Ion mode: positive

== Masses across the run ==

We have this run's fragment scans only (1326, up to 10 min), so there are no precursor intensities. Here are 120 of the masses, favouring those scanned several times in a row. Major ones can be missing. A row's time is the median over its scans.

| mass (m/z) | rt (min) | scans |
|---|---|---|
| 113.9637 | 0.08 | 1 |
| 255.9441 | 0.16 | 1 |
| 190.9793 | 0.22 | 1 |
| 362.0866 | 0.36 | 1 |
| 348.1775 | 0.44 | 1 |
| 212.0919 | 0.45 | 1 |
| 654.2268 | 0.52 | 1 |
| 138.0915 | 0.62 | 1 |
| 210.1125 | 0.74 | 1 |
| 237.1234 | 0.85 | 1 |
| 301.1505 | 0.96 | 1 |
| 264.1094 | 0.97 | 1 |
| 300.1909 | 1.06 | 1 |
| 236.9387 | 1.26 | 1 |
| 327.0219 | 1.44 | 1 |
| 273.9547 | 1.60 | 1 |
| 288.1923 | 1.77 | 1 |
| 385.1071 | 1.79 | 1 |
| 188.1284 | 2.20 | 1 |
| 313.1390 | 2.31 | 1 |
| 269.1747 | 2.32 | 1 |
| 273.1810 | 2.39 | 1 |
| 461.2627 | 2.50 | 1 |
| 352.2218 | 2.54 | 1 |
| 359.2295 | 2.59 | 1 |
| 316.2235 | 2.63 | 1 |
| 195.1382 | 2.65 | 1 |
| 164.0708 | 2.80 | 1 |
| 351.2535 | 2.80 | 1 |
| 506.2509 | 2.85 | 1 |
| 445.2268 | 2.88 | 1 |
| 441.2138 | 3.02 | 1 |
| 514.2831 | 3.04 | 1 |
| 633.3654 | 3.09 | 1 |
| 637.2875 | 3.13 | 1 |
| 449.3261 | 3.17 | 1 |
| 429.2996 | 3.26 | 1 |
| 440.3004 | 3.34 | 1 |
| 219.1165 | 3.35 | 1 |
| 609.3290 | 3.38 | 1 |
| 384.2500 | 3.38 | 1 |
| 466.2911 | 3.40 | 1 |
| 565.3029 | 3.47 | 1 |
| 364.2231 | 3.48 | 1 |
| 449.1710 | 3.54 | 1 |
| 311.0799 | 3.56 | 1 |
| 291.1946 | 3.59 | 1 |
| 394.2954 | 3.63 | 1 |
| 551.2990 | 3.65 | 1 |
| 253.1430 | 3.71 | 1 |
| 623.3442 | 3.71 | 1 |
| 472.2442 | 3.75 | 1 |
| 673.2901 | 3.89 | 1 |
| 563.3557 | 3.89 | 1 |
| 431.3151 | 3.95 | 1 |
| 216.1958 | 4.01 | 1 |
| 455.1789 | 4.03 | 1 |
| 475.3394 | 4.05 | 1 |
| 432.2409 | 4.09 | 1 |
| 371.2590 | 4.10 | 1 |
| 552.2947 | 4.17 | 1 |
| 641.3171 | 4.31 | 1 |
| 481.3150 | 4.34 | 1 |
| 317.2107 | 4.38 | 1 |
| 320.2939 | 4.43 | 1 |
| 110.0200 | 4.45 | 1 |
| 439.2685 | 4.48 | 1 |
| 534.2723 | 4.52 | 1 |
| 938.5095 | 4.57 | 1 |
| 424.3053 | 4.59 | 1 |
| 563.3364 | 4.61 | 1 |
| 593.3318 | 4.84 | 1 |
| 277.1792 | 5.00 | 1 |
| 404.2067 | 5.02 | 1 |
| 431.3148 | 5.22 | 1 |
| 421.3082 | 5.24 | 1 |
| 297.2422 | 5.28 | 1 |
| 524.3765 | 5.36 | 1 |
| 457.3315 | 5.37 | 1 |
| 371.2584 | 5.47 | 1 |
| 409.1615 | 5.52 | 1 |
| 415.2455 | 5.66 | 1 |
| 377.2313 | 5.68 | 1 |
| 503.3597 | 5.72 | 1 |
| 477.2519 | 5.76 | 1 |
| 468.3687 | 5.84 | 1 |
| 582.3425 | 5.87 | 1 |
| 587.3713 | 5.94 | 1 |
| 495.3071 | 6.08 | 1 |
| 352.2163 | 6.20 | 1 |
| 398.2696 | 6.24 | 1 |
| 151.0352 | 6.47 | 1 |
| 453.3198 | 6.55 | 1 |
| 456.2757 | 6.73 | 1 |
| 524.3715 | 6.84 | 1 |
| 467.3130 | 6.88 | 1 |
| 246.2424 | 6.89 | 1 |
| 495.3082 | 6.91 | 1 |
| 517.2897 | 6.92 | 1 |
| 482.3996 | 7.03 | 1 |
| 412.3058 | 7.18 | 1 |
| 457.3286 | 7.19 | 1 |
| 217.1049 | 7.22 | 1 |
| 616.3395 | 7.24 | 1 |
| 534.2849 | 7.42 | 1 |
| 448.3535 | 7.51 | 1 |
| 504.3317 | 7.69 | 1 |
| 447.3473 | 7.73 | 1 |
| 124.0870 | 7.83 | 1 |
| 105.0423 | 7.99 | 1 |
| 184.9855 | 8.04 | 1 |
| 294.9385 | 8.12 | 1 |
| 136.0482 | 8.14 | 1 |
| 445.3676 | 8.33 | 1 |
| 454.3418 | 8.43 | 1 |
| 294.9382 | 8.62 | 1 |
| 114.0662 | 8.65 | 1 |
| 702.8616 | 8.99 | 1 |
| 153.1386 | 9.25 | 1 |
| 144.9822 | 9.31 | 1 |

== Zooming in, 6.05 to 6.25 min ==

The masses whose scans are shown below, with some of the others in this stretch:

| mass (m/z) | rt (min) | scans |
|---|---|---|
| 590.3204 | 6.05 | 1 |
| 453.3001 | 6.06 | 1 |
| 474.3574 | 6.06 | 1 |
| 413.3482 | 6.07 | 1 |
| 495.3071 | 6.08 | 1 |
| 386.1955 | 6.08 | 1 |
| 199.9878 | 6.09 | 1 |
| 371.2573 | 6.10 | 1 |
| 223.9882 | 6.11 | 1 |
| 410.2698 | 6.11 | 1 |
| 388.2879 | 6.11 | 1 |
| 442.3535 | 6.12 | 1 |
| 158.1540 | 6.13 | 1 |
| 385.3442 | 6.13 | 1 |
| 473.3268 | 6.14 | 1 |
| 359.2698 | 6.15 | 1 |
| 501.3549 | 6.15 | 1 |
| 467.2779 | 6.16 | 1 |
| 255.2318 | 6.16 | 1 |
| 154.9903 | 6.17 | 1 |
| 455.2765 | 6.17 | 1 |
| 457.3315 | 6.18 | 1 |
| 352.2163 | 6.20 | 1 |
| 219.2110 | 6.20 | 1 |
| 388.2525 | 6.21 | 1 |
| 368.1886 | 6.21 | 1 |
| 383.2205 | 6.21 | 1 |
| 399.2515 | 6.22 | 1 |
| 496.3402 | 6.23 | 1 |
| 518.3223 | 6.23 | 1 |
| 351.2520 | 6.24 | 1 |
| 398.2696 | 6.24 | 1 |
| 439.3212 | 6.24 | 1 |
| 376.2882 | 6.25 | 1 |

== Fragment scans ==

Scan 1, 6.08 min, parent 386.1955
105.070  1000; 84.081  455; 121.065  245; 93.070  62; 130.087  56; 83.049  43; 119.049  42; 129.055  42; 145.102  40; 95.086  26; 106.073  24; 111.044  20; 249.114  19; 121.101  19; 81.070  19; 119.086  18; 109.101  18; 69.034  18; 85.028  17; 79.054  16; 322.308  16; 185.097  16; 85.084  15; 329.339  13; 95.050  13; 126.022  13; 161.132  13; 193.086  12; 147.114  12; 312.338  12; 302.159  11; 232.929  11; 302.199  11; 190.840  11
Ion formula probably C22H28NO5+.
Fragment ions:
- 83.049: C5H7O+
- 93.070: C7H9+
- 105.070: C8H9+
- 119.049: C8H7O+
- 121.065: C8H9O+
- 129.055: C6H9O3+
- 145.102: C11H13+

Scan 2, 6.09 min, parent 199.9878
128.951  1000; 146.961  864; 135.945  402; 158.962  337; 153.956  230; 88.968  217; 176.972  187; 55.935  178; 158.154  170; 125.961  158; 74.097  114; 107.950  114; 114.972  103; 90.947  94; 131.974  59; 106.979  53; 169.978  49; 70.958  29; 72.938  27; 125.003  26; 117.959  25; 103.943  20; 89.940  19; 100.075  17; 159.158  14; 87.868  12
Likely inorganic or metal-containing ion.

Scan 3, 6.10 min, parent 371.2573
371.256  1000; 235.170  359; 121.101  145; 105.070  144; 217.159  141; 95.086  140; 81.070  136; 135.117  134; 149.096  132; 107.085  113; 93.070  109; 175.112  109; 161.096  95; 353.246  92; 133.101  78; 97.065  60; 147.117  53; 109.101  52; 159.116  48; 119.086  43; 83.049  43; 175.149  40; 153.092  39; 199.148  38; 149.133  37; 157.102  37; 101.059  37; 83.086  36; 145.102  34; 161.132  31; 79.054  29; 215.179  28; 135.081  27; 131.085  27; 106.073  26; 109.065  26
[M+H]+ of C24H34O3; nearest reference CC(CCC(=O)O)C1CCC2C3=CC=C4CC(=O)CCC4(C)C3CCC21C, or a close isomer.
Fragment ions:
- 95.086: C7H11+
- 97.065: C6H9O+
- 105.070: C8H9+
- 107.085: C8H11+
- 119.086: C9H11+
- 121.101: C9H13+
- 131.085: C10H11+
- 133.101: C10H13+
- 135.081: C9H11O+
- 135.117: C10H15+
- 145.102: C11H13+
- 147.117: C11H15+
- 149.096: C10H13O+
- 149.133: C11H17+
- 153.092: C9H13O2+
- 157.102: C12H13+
- 159.116: C12H15+
- 161.096: C11H13O+
- 161.132: C12H17+
- 175.112: C12H15O+
- 175.149: C13H19+
- 199.148: C15H19+
- 217.159: C15H21O+
- 235.170: C15H23O2+
- 353.246: C24H33O2+ (loss of H2O)
- 371.256: C24H35O3+ precursor

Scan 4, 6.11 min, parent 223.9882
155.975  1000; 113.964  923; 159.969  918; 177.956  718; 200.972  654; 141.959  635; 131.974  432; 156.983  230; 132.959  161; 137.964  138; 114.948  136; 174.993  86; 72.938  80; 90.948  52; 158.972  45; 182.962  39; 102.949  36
Likely inorganic or metal-containing ion.

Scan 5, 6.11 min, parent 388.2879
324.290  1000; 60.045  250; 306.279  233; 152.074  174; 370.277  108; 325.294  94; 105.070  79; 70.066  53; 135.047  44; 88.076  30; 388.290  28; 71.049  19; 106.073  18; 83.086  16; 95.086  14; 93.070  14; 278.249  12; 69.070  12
Ion C21H42NO3S+; neutral C21H41NO3S, RDBE 2; structure open.
Fragment ions:
- 60.045: C2H6NO+
- 70.066: C4H8N+
- 105.070: C8H9+
- 135.047: C5H11O2S+
- 152.074: C5H14NO2S+
- 306.279: C20H36NO+
- 324.290: C20H38NO2+ (loss of CH4OS)
- 370.277: C21H40NO2S+ (loss of H2O)
- 388.290: C21H42NO3S+ precursor

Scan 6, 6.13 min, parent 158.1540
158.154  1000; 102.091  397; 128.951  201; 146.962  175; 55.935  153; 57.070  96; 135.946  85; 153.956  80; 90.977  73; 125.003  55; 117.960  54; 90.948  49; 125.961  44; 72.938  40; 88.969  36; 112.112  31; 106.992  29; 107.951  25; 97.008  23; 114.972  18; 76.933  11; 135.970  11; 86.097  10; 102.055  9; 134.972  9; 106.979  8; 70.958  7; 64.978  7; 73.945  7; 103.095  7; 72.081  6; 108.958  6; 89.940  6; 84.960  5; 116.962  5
C9H20NO+; most likely C9H19NO as [M+H]+. No structure assigned.

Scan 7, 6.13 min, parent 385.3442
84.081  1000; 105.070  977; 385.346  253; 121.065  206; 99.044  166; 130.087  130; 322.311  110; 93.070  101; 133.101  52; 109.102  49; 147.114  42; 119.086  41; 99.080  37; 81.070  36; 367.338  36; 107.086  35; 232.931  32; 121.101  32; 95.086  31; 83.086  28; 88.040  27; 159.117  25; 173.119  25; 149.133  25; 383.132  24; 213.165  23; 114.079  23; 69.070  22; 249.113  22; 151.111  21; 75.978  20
Tentatively Lys-C16:0, CCCCCCCCCCCCCCCC(=O)NC(CCCCN)C(=O)O or a related isomer (C22H44N2O3, [M+H]+). A better scan would help confirm this.
Fragment ions:
- 84.081: C5H10N+
- 93.070: C7H9+
- 99.044: C5H7O2+
- 105.070: C8H9+
- 109.102: C8H13+
- 119.086: C9H11+
- 121.065: C8H9O+
- 130.087: C6H12NO2+
- 133.101: C10H13+
- 322.311: C21H40NO+ (loss of CH5NO2)
- 385.346: C22H45N2O3+ precursor

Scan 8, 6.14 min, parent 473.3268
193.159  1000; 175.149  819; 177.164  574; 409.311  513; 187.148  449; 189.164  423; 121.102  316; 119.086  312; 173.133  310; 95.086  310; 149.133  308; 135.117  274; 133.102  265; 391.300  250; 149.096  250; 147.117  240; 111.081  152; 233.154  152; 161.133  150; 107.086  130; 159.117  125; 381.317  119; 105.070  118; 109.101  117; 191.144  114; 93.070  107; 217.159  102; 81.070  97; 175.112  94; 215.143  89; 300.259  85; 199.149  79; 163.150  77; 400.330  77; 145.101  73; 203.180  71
C29H45O5+; most likely C29H44O5 as [M+H]+. No structure assigned. Class: Prenol lipids.
Fragment ions:
- 81.070: C6H9+
- 93.070: C7H9+
- 95.086: C7H11+
- 105.070: C8H9+
- 107.086: C8H11+
- 109.101: C8H13+
- 111.081: C7H11O+
- 119.086: C9H11+
- 121.102: C9H13+
- 133.102: C10H13+
- 135.117: C10H15+
- 145.101: C11H13+
- 147.117: C11H15+
- 149.096: C10H13O+
- 149.133: C11H17+
- 159.117: C12H15+
- 161.133: C12H17+
- 173.133: C13H17+
- 175.112: C12H15O+
- 175.149: C13H19+
- 177.164: C13H21+
- 187.148: C14H19+
- 189.164: C14H21+
- 191.144: C13H19O+
- 193.159: C13H21O+
- 199.149: C15H19+
- 203.180: C15H23+
- 215.143: C15H19O+
- 217.159: C15H21O+
- 233.154: C15H21O2+
- 381.317: C27H41O+ (loss of C2H4O4)
- 391.300: C28H39O+
- 409.311: C28H41O2+ (loss of CH2O2 + H2O)

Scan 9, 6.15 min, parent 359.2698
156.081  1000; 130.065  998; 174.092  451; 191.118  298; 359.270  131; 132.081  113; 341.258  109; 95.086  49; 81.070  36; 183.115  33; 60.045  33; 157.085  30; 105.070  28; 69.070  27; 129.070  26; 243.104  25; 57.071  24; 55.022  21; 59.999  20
C22H35N2O2+; most likely C22H34N2O2 as [M+H]+. No structure assigned. Class: Indoles and derivatives.
Possible structures for C22H34N2O2 [M+H]+ (probability):
- CCCCCCCCCCC(=O)NC(CO)Cc1c[nH]c2ccccc12 (in silico) (21%)
- something else (79%)
Fragment ions:
- 95.086: C7H11+
- 130.065: C9H8N+
- 132.081: C9H10N+
- 156.081: C11H10N+
- 174.092: C11H12NO+
- 191.118: C11H15N2O+
- 341.258: C22H33N2O+ (loss of H2O)
- 359.270: C22H35N2O2+ precursor

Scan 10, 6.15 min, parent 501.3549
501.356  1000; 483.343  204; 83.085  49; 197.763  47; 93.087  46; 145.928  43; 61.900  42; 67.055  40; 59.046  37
Ion formula probably C29H50NaO5+. A better scan would help confirm this.
Fragment ions:
- 67.055: C5H7+
- 83.085: C6H11+
- 483.343: C29H48NaO4+ (loss of H2O)
- 501.356: C29H50NaO5+ precursor

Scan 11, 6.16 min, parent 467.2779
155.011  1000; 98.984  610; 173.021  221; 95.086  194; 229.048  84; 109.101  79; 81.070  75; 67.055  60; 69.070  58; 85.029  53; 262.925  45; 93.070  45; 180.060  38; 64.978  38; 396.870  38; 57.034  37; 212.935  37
C22H44O8P+; most likely C22H43O8P as [M+H]+. No structure assigned. Class: Glycerophospholipids.
Fragment ions:
- 67.055: C5H7+
- 69.070: C5H9+
- 81.070: C6H9+
- 85.029: C4H5O2+
- 93.070: C7H9+
- 95.086: C7H11+
- 98.984: H4O4P+
- 109.101: C8H13+
- 155.011: C3H8O5P+
- 173.021: C3H10O6P+
- 229.048: C6H14O7P+

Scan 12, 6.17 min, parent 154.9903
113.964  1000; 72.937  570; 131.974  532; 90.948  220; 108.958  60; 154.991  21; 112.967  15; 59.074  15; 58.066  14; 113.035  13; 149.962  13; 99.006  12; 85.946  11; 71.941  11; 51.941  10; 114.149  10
Likely inorganic or metal-containing ion.

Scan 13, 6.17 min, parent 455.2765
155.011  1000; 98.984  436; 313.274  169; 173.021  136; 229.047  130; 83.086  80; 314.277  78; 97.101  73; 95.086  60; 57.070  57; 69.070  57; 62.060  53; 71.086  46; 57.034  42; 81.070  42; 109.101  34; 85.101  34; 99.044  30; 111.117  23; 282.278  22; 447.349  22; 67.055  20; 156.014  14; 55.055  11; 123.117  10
C21H44O8P+; most likely C21H43O8P as [M+H]+. No structure assigned. Class: Glycerophospholipids.
Fragment ions:
- 57.034: C3H5O+
- 57.070: C4H9+
- 69.070: C5H9+
- 71.086: C5H11+
- 81.070: C6H9+
- 83.086: C6H11+
- 95.086: C7H11+
- 97.101: C7H13+
- 98.984: H4O4P+
- 155.011: C3H8O5P+
- 173.021: C3H10O6P+
- 229.047: C6H14O7P+
- 313.274: C19H37O3+

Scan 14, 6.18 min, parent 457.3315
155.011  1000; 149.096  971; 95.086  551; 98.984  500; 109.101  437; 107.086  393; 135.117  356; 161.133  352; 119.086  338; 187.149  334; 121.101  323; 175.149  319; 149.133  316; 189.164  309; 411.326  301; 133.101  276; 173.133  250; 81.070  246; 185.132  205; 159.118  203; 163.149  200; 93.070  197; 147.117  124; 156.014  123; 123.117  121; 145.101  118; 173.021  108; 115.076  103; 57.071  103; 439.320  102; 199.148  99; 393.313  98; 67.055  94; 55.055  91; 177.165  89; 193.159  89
Ion formula probably C29H45O4+.
Fragment ions:
- 55.055: C4H7+
- 57.071: C4H9+
- 67.055: C5H7+
- 81.070: C6H9+
- 93.070: C7H9+
- 95.086: C7H11+
- 107.086: C8H11+
- 109.101: C8H13+
- 115.076: C6H11O2+
- 119.086: C9H11+
- 121.101: C9H13+
- 123.117: C9H15+
- 133.101: C10H13+
- 135.117: C10H15+
- 145.101: C11H13+
- 147.117: C11H15+
- 149.096: C10H13O+
- 149.133: C11H17+
- 159.118: C12H15+
- 161.133: C12H17+
- 163.149: C12H19+
- 173.133: C13H17+
- 175.149: C13H19+
- 177.165: C13H21+
- 185.132: C14H17+
- 187.149: C14H19+
- 189.164: C14H21+
- 193.159: C13H21O+
- 199.148: C15H19+
- 411.326: C28H43O2+ (loss of CH2O2)
- 439.320: C29H43O3+ (loss of H2O)

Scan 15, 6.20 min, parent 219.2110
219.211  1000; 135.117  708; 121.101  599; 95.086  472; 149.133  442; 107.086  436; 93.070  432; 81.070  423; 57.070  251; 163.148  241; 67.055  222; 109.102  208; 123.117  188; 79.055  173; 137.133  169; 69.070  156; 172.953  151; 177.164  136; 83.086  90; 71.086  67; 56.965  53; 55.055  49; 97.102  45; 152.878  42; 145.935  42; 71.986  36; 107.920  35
The ion is C16H27+.
Fragment ions:
- 55.055: C4H7+
- 57.070: C4H9+
- 67.055: C5H7+
- 69.070: C5H9+
- 71.086: C5H11+
- 79.055: C6H7+
- 81.070: C6H9+
- 83.086: C6H11+
- 93.070: C7H9+
- 95.086: C7H11+
- 97.102: C7H13+
- 107.086: C8H11+
- 109.102: C8H13+
- 121.101: C9H13+ (loss of C7H14)
- 123.117: C9H15+ (loss of C7H12)
- 135.117: C10H15+ (loss of C6H12)
- 137.133: C10H17+ (loss of C6H10)
- 149.133: C11H17+ (loss of C5H10)
- 163.148: C12H19+ (loss of C4H8)
- 177.164: C13H21+ (loss of C3H6)
- 219.211: C16H27+ precursor

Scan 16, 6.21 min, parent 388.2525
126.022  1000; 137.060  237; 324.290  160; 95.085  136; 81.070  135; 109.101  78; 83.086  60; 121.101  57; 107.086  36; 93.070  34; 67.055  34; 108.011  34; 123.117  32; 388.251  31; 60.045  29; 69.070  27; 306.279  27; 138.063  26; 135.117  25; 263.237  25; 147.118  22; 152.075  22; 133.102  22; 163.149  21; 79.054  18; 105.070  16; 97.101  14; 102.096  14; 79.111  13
Probably FA 18:2 amide of taurine, C20H37NO4S, as [M+H]+. A better scan would help confirm this.
Fragment ions:
- 81.070: C6H9+
- 83.086: C6H11+
- 95.085: C7H11+
- 109.101: C8H13+
- 121.101: C9H13+
- 126.022: C2H8NO3S+
- 137.060: C8H9O2+
- 324.290: C20H38NO2+ (loss of O2S)
- 388.251: C20H38NO4S+ precursor

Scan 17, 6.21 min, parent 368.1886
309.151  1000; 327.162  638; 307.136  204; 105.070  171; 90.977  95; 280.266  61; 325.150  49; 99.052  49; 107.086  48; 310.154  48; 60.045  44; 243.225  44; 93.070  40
Tentative formulas, best first: C19H30NO4S+, score 0.81. The first would be C19H29NO4S as [M+H]+. Under C19H30NO4S+: fragments: 327.162 C17H27O4S+, 309.151 C17H25O3S+, 307.136 C17H23O3S+, 107.086 C8H11+, 105.070 C8H9+, 60.045 C2H6NO+.

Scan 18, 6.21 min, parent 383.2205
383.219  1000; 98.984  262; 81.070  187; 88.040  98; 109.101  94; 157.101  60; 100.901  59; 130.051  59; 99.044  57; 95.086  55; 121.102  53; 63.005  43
By mass alone: 157.101 C12H13+, 130.051 C5H8NO3+, 121.102 C9H13+, 109.101 C8H13+, 99.044 C5H7O2+, 95.086 C7H11+, 88.040 C3H6NO2+, 81.070 C6H9+.

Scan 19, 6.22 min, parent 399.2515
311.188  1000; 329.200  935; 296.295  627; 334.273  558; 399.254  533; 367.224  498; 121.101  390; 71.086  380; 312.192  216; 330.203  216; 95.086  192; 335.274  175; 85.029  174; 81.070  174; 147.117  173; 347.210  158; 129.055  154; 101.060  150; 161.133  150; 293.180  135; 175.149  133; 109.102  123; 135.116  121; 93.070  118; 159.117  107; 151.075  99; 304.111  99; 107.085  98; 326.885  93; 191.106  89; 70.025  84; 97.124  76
Ion formula probably C25H35O4+. A better scan would help confirm this.

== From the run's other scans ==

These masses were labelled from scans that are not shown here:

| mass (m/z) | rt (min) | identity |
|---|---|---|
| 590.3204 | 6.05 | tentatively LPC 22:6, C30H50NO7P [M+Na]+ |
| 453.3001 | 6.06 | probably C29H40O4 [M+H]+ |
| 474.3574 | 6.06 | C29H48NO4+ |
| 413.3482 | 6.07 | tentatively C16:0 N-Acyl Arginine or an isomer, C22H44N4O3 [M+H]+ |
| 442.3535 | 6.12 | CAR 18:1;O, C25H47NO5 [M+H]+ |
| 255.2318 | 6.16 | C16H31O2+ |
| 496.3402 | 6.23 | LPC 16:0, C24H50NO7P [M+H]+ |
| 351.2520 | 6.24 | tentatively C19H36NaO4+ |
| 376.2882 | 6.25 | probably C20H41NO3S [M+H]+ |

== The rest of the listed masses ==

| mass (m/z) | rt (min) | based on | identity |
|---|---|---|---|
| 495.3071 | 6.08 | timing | probably [M+Na]+ of the molecule that gives 473.3268 (C29H44O5) |
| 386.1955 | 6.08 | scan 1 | tentatively C22H28NO5+ |
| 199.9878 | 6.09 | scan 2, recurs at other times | probably an inorganic or metal-containing ion (perhaps background, or a peak's tail) |
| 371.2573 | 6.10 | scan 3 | tentatively CC(CCC(=O)O)C1CCC2C3=CC=C4CC(=O)CCC4(C)C3CCC21C or an isomer, C24H34O3 [M+H]+ |
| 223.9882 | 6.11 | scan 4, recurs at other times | probably an inorganic or metal-containing ion (perhaps background, or a peak's tail) |
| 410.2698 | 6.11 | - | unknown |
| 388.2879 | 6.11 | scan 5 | C21H42NO3S+ |
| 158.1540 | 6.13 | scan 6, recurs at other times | probably C9H19NO [M+H]+ (perhaps background, or a peak's tail) |
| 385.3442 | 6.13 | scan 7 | tentatively Lys-C16:0 or an isomer, C22H44N2O3 [M+H]+ |
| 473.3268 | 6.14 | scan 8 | probably C29H44O5 [M+H]+ |
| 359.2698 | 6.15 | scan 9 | probably C22H34N2O2 [M+H]+ |
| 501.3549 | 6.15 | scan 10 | tentatively C29H50NaO5+ |
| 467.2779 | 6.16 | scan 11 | probably C22H43O8P [M+H]+ |
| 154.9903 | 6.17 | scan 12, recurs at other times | probably an inorganic or metal-containing ion (perhaps background, or a peak's tail) |
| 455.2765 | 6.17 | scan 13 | probably C21H43O8P [M+H]+ |
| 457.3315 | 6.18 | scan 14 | tentatively C29H45O4+ |
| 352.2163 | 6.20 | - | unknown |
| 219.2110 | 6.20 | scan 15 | C16H27+ |
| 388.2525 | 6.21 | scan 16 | likely FA 18:2 amide of taurine, C20H37NO4S [M+H]+ |
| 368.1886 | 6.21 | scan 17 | unknown |
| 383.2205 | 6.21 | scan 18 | unknown |
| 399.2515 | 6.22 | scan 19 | tentatively C25H35O4+ |
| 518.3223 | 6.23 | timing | probably [M+Na]+ of the molecule that gives 496.3402 (LPC 16:0) |
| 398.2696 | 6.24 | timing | probably [M+Na]+ of the molecule that gives 376.2882 (C20H41NO3S) |
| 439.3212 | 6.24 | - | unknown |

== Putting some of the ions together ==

- At 6.14 min, 2 masses probably come from one molecule, C29H44O5: 473.3268 [M+H]+ and 495.3071 [M+Na]+.
- At 6.23 min, 2 masses probably come from one molecule, LPC 16:0 (C24H50NO7P): 496.3402 [M+H]+ and 518.3223 [M+Na]+.
- At 6.25 min, 2 masses probably come from one molecule, C20H41NO3S: 376.2882 [M+H]+ and 398.2696 [M+Na]+.